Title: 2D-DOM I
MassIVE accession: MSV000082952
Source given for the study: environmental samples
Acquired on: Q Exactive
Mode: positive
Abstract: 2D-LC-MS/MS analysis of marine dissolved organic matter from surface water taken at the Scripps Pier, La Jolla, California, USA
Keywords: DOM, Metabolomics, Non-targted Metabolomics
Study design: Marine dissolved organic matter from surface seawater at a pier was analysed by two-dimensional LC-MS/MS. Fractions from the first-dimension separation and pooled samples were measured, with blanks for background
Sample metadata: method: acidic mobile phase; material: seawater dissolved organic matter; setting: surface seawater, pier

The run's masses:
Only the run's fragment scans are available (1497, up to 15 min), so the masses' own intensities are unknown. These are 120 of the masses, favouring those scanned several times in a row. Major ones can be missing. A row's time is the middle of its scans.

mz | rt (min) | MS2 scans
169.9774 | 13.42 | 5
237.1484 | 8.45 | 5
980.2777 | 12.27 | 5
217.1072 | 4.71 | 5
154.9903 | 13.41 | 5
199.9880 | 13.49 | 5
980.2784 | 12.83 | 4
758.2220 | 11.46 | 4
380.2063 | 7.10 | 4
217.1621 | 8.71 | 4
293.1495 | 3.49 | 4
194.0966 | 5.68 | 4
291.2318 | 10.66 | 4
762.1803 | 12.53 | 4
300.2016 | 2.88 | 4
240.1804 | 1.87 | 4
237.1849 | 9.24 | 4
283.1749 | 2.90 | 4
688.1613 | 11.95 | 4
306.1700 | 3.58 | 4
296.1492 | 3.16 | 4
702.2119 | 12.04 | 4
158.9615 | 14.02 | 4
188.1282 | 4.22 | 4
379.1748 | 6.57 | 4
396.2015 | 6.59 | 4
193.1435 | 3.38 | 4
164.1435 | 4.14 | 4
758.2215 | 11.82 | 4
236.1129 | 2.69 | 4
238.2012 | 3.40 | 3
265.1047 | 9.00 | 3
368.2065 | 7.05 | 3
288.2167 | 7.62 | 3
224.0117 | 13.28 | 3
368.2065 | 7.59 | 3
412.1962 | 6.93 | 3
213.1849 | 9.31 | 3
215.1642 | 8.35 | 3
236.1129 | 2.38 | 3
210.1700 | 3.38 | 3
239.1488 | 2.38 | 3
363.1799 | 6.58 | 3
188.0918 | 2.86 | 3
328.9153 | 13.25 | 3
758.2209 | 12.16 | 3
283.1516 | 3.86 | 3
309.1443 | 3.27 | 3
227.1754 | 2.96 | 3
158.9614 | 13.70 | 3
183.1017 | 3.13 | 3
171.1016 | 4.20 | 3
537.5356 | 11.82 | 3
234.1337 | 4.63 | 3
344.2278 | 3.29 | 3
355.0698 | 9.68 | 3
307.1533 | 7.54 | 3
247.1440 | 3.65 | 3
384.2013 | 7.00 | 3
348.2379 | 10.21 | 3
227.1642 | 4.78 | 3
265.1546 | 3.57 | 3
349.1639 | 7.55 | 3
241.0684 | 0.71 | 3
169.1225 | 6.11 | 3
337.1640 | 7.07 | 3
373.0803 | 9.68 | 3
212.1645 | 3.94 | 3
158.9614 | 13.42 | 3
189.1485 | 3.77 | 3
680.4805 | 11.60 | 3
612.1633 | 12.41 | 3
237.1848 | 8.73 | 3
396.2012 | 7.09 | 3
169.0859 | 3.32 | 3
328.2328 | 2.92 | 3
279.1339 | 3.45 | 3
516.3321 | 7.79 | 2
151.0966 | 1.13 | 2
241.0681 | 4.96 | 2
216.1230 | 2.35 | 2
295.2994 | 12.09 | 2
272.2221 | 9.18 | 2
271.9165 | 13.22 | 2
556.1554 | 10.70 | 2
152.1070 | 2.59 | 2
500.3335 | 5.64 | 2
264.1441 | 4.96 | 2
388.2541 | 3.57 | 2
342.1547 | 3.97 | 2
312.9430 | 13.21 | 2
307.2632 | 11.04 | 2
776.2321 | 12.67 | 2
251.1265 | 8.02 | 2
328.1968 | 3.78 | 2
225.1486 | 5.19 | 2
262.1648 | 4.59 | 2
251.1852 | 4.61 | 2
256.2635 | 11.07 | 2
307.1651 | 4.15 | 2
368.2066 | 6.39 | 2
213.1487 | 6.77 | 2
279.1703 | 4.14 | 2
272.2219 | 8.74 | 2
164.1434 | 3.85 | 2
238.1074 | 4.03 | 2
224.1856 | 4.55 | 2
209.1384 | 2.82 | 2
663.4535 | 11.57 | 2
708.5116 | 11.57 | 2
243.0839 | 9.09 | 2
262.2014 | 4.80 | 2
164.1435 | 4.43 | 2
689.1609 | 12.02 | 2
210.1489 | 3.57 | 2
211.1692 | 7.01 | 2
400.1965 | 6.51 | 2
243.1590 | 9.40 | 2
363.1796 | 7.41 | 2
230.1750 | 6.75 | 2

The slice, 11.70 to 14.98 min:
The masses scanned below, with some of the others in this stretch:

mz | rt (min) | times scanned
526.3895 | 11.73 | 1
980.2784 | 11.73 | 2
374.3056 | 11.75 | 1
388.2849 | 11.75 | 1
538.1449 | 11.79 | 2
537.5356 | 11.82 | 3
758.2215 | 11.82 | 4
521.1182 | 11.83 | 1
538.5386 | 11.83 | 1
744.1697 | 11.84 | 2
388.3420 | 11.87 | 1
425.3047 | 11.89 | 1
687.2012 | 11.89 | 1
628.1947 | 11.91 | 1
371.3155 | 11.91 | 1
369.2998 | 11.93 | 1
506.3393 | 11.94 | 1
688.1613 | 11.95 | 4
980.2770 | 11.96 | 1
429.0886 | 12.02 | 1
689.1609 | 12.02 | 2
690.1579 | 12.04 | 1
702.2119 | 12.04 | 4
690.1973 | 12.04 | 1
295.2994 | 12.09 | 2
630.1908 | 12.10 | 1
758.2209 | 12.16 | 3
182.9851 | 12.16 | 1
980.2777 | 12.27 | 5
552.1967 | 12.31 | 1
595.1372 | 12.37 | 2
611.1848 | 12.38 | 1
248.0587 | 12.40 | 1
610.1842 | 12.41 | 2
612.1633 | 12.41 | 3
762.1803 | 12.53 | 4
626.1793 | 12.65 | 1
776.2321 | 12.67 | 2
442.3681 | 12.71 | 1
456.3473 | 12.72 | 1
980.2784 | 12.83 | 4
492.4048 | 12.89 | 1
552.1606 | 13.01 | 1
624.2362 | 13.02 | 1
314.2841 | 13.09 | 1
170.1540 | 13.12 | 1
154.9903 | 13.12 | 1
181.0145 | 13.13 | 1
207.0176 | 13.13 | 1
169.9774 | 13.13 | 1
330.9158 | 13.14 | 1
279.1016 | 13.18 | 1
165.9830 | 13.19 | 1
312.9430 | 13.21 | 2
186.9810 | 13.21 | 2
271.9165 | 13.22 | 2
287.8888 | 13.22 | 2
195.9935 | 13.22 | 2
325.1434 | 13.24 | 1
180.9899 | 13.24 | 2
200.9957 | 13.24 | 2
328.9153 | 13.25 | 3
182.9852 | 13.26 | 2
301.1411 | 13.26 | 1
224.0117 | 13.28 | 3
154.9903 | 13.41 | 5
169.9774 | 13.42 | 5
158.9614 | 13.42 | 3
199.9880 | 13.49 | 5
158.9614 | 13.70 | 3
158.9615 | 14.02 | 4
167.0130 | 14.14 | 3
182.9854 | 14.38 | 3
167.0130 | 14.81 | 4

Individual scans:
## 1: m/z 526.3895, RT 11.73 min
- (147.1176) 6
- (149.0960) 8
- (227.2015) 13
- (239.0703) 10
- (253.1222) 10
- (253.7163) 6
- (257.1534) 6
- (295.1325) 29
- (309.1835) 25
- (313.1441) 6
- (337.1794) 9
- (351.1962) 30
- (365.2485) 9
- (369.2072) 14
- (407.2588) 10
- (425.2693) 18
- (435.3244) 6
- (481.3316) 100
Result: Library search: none. Tentative formulas, best first: C33H52NO4+ 0.60. Under C33H52NO4+: fragments: 481.3316 C31H45O4+, 425.2693 C27H37O4+, 369.2072 C23H29O4+, 365.2485 C25H33O2+, 313.1441 C19H21O4+, 257.1534 C17H21O2+, 253.1222 C17H17O2+, 239.0703 C15H11O3+, 227.2015 C14H27O2+, 149.0960 C10H13O+, 147.1176 C11H15+. Losses from the precursor: C2H7N to 481.3316.

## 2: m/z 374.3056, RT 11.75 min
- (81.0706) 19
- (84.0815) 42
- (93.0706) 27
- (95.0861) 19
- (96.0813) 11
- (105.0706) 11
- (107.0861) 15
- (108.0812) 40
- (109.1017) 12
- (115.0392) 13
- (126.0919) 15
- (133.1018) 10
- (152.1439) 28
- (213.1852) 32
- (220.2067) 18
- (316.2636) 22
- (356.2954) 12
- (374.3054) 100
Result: The ion is C24H40NO2+.
Assigned peaks: 81.0706 = C6H9+ | 84.0815 = C5H10N+ | 93.0706 = C7H9+ | 95.0861 = C7H11+ | 96.0813 = C6H10N+ | 105.0706 = C8H9+ | 107.0861 = C8H11+ | 108.0812 = C7H10N+ | 109.1017 = C8H13+ | 126.0919 = C7H12NO+ | 133.1018 = C10H13+ | 152.1439 = C10H18N+ | 213.1852 = C13H25O2+ | 220.2067 = C15H26N+ | 316.2636 = C21H34NO+ (loss of C3H6O) | 356.2954 = C24H38NO+ (loss of H2O) | 374.3054 = precursor

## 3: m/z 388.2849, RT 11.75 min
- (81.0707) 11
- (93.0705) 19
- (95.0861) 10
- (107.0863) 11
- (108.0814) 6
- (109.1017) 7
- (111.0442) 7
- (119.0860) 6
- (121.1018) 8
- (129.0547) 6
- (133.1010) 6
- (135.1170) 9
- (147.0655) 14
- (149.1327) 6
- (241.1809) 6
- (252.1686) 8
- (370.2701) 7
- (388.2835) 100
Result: Tentative composition C24H38NO3+.
Assigned peaks: 81.0707 = C6H9+ | 93.0705 = C7H9+ | 95.0861 = C7H11+ | 107.0863 = C8H11+ | 108.0814 = C7H10N+ | 109.1017 = C8H13+ | 111.0442 = C6H7O2+ | 119.0860 = C9H11+ | 121.1018 = C9H13+ | 129.0547 = C6H9O3+ | 133.1010 = C10H13+ | 135.1170 = C10H15+ | 149.1327 = C11H17+ | 241.1809 = C14H25O3+ | 388.2835 = precursor

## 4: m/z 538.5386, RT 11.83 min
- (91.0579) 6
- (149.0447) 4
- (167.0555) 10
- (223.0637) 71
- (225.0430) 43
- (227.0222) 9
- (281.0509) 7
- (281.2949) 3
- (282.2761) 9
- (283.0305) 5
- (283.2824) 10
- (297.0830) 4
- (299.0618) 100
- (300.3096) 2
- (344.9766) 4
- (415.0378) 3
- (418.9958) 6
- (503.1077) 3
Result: The ion is C34H69N2O2+. What was isolated is the M+1 isotope of that ion.

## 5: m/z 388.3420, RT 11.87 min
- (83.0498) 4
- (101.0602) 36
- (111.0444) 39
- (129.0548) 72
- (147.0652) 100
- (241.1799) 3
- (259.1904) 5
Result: The ion is C22H46NO4+. Likely class: Fatty Acyls.
Assigned peaks: 83.0498 = C5H7O+ | 101.0602 = C5H9O2+ | 111.0444 = C6H7O2+ | 129.0548 = C6H9O3+ | 147.0652 = C6H11O4+ | 259.1904 = C14H27O4+

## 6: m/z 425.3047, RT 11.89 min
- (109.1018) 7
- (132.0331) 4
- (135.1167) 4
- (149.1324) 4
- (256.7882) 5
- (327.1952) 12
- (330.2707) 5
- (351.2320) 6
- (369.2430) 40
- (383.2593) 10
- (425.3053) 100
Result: Tentative composition C28H41O3+.
Assigned peaks: 109.1018 = C8H13+ | 135.1167 = C10H15+ | 149.1324 = C11H17+ | 327.1952 = C21H27O3+ (loss of C7H14) | 351.2320 = C24H31O2+ (loss of C4H10O) | 369.2430 = C24H33O3+ (loss of C4H8) | 383.2593 = C25H35O3+ (loss of C3H6) | 425.3053 = precursor

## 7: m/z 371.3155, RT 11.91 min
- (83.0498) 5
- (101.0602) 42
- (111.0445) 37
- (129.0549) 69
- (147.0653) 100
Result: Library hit: Di(2-ethylhexyl) adipate; C22H42O4; [M+H]+; O(CC(CC)CCCC)C(=O)CCCCC(=O)OCC(CC)CCCC. Isomers are not excluded. (Fatty Acyls).
Assigned peaks: 101.0602 = C5H9O2+ | 111.0445 = C6H7O2+ | 129.0549 = C6H9O3+ | 147.0653 = C6H11O4+

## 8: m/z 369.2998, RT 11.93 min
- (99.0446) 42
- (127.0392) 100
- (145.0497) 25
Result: C22H41O4+; most likely C22H40O4 as [M+H]+. No structure assigned. Likely class: Fatty Acyls.
Assigned peaks: 99.0446 = C5H7O2+ | 127.0392 = C6H7O3+ | 145.0497 = C6H9O4+

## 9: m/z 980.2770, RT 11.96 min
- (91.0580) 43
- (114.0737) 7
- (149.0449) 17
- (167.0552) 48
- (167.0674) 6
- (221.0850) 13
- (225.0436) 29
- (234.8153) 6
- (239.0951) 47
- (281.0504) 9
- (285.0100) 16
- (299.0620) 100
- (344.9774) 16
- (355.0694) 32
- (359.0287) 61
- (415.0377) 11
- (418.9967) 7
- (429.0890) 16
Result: Likely siloxane background ion.

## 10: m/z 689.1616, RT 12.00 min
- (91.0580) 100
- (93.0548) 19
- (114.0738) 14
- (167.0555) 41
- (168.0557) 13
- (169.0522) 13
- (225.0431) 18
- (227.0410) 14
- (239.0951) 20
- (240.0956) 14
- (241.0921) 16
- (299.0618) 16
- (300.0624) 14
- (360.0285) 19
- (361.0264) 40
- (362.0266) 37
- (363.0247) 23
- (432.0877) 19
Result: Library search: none. No formula scored well. Low-mass fragments fit 168.0557 C10H6N3+, 93.0548 C3H9O3+.

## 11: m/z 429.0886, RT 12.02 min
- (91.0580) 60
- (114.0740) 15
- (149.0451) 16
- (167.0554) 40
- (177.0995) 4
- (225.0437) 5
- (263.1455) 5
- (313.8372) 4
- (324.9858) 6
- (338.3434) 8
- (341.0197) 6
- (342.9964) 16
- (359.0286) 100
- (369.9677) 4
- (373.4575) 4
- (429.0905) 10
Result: Likely siloxane background ion.

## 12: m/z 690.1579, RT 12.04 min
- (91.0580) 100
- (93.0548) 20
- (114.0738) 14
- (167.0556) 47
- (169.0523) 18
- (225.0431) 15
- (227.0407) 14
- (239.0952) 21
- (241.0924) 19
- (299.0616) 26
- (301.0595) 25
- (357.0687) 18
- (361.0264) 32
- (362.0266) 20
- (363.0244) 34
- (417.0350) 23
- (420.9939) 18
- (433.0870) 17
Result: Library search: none. No formula scored well. Low-mass fragments fit 93.0548 C3H9O3+.

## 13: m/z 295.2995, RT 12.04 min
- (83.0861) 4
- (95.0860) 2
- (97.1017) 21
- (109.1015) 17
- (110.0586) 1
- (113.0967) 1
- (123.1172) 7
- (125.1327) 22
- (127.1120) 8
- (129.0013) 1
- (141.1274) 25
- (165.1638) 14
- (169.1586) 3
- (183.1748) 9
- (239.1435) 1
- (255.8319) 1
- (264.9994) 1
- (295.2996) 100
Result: The ion is C20H39O+.
Assigned peaks: 83.0861 = C6H11+ | 95.0860 = C7H11+ | 97.1017 = C7H13+ | 109.1015 = C8H13+ | 123.1172 = C9H15+ | 125.1327 = C9H17+ | 127.1120 = C8H15O+ | 141.1274 = C9H17O+ | 165.1638 = C12H21+ | 169.1586 = C11H21O+ | 183.1748 = C12H23O+ | 295.2996 = precursor

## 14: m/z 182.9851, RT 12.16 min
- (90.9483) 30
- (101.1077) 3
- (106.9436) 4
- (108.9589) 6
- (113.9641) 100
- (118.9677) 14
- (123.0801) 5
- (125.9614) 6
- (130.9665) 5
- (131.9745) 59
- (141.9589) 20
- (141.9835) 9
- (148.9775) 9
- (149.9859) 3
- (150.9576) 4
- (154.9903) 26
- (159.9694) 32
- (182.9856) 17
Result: Likely inorganic or metal-containing ion.

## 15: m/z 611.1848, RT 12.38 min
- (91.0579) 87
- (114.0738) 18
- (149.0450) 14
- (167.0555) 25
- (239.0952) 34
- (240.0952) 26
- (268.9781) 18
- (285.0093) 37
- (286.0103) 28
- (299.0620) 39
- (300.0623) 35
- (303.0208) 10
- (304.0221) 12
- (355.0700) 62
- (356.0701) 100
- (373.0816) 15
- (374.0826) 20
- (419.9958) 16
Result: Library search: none. No formula scored well. Low-mass fragments fit 149.0450 C5H9O5+.

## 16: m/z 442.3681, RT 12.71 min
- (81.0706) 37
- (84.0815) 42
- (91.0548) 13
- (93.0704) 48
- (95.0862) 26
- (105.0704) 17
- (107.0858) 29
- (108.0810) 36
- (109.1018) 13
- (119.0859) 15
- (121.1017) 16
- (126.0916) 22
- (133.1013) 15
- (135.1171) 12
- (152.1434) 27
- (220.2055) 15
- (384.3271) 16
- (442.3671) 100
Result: The ion is C29H48NO2+.
Assigned peaks: 81.0706 = C6H9+ | 84.0815 = C5H10N+ | 91.0548 = C7H7+ | 93.0704 = C7H9+ | 95.0862 = C7H11+ | 105.0704 = C8H9+ | 107.0858 = C8H11+ | 108.0810 = C7H10N+ | 109.1018 = C8H13+ | 119.0859 = C9H11+ | 121.1017 = C9H13+ | 126.0916 = C7H12NO+ | 133.1013 = C10H13+ | 135.1171 = C10H15+ | 152.1434 = C10H18N+ | 384.3271 = C26H42NO+ (loss of C3H6O) | 442.3671 = precursor

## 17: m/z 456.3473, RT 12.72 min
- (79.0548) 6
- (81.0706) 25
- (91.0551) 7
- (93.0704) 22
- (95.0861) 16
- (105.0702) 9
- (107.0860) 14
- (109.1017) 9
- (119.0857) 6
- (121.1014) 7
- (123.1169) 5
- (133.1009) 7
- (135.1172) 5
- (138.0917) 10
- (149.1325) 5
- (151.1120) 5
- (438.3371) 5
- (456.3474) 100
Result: The ion is C29H46NO3+.
Assigned peaks: 79.0548 = C6H7+ | 81.0706 = C6H9+ | 91.0551 = C7H7+ | 93.0704 = C7H9+ | 95.0861 = C7H11+ | 105.0702 = C8H9+ | 107.0860 = C8H11+ | 109.1017 = C8H13+ | 119.0857 = C9H11+ | 121.1014 = C9H13+ | 123.1169 = C9H15+ | 133.1009 = C10H13+ | 135.1172 = C10H15+ | 138.0917 = C8H12NO+ | 149.1325 = C11H17+ | 151.1120 = C10H15O+ | 438.3371 = C29H44NO2+ (loss of H2O) | 456.3474 = precursor

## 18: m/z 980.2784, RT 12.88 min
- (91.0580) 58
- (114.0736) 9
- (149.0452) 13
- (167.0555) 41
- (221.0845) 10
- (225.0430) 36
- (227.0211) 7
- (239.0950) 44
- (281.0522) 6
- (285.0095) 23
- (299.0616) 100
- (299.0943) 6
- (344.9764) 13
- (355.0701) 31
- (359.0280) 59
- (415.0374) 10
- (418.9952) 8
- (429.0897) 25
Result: Likely siloxane background ion.

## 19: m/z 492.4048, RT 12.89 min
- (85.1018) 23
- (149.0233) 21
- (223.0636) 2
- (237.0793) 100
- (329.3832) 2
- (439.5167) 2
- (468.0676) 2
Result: The ion is C30H54NO4+. A better scan would help confirm this.

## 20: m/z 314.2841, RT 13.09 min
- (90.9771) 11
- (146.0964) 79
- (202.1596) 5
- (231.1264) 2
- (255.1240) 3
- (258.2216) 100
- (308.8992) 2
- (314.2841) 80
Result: The ion is C22H36N+.
Assigned peaks: 146.0964 = C10H12N+ | 202.1596 = C14H20N+ | 258.2216 = C18H28N+ (loss of C4H8) | 314.2841 = precursor

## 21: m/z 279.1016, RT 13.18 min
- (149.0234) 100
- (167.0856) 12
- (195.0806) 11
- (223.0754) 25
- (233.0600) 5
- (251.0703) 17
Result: The ion is C18H15O3+.
Assigned peaks: 149.0234 = C8H5O3+ | 167.0856 = C13H11+ | 195.0806 = C14H11O+ (loss of C4H4O2) | 223.0754 = C15H11O2+ (loss of C3H4O) | 233.0600 = C16H9O2+ (loss of C2H6O) | 251.0703 = C16H11O3+ (loss of C2H4)

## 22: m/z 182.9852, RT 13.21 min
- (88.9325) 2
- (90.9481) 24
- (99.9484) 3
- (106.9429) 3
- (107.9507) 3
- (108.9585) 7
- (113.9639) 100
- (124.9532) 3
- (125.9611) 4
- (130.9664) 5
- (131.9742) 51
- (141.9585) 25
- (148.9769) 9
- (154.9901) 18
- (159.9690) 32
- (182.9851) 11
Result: Reads as iron adduct ion (FeC5H7N2O2+).

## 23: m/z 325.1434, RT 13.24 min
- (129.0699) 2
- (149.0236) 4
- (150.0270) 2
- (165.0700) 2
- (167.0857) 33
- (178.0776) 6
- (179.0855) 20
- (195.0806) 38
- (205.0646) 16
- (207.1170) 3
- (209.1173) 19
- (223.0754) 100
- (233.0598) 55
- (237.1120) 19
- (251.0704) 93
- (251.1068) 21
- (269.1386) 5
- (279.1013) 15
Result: The ion is C20H21O4+.
Assigned peaks: 167.0857 = C13H11+ | 179.0855 = C14H11+ | 195.0806 = C14H11O+ | 205.0646 = C15H9O+ | 209.1173 = C12H17O3+ | 223.0754 = C15H11O2+ | 237.1120 = C13H17O4+ (loss of C7H4) | 251.0704 = C16H11O3+ (loss of C4H10O) | 251.1068 = C17H15O2+ (loss of C3H6O2) | 279.1013 = C18H15O3+ (loss of C2H6O)

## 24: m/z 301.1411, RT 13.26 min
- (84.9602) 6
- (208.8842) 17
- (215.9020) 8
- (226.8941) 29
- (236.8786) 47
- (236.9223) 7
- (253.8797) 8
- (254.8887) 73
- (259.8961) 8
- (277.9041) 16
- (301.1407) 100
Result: The ion is C16H22NaO4+. This ion alone may not settle the call. Much of the strong signal is not assigned to this ion.

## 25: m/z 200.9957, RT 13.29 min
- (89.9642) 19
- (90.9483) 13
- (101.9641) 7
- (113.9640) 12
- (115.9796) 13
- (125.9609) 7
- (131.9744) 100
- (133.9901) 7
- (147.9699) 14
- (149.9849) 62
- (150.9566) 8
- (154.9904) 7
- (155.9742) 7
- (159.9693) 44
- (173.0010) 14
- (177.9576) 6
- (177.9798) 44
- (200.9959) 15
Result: Likely inorganic or metal-containing ion.

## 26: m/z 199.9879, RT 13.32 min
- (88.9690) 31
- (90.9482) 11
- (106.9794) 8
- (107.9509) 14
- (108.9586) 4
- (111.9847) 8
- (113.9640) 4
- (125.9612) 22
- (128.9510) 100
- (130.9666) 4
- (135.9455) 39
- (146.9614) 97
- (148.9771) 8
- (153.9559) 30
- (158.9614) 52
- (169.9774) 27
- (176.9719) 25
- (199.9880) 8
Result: Likely inorganic or metal-containing ion.

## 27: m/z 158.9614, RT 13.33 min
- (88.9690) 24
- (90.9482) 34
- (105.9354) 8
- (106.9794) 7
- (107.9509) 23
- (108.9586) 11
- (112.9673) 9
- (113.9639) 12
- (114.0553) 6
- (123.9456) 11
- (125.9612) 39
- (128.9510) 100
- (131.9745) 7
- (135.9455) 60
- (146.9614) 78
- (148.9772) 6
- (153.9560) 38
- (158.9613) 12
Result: Likely salt cluster ion.

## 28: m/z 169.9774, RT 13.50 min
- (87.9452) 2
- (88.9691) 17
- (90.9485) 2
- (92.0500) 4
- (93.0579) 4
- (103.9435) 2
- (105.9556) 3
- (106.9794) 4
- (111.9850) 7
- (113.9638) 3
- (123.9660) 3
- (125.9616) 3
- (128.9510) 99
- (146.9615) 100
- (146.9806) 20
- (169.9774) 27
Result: Likely inorganic or metal-containing ion.

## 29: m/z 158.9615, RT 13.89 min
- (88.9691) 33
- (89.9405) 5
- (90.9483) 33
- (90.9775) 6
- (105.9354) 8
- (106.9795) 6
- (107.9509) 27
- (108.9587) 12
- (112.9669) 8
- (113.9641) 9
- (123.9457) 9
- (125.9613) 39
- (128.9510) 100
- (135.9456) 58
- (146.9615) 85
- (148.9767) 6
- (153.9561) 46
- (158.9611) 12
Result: Likely salt cluster ion.

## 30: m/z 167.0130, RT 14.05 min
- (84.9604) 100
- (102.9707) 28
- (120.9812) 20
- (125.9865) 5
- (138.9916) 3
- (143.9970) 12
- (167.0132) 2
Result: Likely inorganic or metal-containing ion.

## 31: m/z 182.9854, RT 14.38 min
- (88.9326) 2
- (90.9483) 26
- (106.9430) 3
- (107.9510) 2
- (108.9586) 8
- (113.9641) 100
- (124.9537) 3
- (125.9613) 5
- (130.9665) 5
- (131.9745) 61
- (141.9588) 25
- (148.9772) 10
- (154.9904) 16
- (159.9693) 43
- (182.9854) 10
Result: Reads as iron adduct ion (FeC5H7N2O2+).

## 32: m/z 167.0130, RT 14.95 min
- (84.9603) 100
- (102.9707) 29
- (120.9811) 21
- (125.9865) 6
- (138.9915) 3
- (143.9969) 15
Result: Likely inorganic or metal-containing ion.

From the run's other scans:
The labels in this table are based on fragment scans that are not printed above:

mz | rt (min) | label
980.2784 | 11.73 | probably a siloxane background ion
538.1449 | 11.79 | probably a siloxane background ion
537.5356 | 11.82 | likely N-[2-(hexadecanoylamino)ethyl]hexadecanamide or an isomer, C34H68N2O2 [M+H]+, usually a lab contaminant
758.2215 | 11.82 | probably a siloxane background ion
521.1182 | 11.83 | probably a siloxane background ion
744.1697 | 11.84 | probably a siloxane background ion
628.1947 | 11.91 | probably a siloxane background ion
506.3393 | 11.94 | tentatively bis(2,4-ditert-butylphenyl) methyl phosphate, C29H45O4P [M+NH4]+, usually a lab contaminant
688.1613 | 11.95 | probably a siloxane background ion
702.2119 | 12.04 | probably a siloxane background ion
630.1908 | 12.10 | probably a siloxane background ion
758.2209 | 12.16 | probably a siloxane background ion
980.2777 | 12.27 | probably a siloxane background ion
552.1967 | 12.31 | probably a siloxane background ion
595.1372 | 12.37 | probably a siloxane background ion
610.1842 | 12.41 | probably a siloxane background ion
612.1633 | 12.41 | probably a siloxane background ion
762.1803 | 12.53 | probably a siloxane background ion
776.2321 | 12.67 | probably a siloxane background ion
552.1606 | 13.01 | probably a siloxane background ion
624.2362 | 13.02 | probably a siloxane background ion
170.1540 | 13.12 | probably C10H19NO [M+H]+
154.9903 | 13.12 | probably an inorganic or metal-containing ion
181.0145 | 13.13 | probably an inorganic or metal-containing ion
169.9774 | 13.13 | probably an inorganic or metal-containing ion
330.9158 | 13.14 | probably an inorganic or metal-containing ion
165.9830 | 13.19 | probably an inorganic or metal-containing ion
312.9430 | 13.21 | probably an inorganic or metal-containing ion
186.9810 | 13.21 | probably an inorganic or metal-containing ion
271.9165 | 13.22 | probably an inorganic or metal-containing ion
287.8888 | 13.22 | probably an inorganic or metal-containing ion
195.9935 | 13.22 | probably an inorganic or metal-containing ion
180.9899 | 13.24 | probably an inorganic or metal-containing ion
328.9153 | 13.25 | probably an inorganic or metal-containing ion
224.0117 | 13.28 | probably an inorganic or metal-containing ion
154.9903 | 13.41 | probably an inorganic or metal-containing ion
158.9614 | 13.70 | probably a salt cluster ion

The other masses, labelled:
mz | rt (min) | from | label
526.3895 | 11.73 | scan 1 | not assigned
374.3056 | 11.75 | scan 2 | C24H40NO2+
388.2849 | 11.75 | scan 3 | tentatively C24H38NO3+
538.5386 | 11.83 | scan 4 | perhaps an isotope peak of C34H69N2O2+
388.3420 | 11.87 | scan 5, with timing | probably [M+NH4]+ of the molecule that gives 371.3155 (putatively Di(2-ethylhexyl) adipate), usually a lab contaminant
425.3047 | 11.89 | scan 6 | tentatively C28H41O3+
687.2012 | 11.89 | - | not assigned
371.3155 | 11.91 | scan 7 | putatively Di(2-ethylhexyl) adipate, C22H42O4 [M+H]+, usually a lab contaminant
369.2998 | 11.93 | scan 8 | probably C22H40O4 [M+H]+
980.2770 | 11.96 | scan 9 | probably a siloxane background ion
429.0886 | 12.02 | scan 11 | probably a siloxane background ion
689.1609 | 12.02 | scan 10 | not assigned
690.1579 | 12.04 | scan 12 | not assigned
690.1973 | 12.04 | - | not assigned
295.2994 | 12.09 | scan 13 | C20H39O+
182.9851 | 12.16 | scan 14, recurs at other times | probably an inorganic or metal-containing ion (perhaps background, or a peak's tail)
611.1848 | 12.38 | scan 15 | not assigned
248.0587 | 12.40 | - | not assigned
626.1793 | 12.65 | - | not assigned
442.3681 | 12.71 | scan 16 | C29H48NO2+
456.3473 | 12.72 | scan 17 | C29H46NO3+
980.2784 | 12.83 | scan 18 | probably a siloxane background ion
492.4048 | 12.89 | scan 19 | probably C30H54NO4+
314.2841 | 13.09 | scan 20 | C22H36N+
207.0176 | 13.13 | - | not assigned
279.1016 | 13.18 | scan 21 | C18H15O3+
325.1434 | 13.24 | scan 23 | C20H21O4+
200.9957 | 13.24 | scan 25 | probably an inorganic or metal-containing ion
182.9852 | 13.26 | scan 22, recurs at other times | probably an iron adduct ion (perhaps background, or a peak's tail)
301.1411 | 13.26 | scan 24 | probably C16H22NaO4+ (the spectrum may be mixed)
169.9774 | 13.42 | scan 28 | probably an inorganic or metal-containing ion
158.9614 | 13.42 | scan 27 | probably a salt cluster ion
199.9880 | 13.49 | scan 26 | probably an inorganic or metal-containing ion
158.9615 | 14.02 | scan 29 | probably a salt cluster ion
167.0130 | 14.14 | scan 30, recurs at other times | probably an inorganic or metal-containing ion (perhaps background, or a peak's tail)
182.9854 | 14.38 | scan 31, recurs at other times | probably an iron adduct ion (perhaps background, or a peak's tail)
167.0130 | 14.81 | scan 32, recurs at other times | probably an inorganic or metal-containing ion (perhaps background, or a peak's tail)

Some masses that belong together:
- At 11.91 min, 2 masses probably come from one molecule, putatively Di(2-ethylhexyl) adipate (C22H42O4), usually a lab contaminant: 371.3155 [M+H]+ and 388.3420 [M+NH4]+.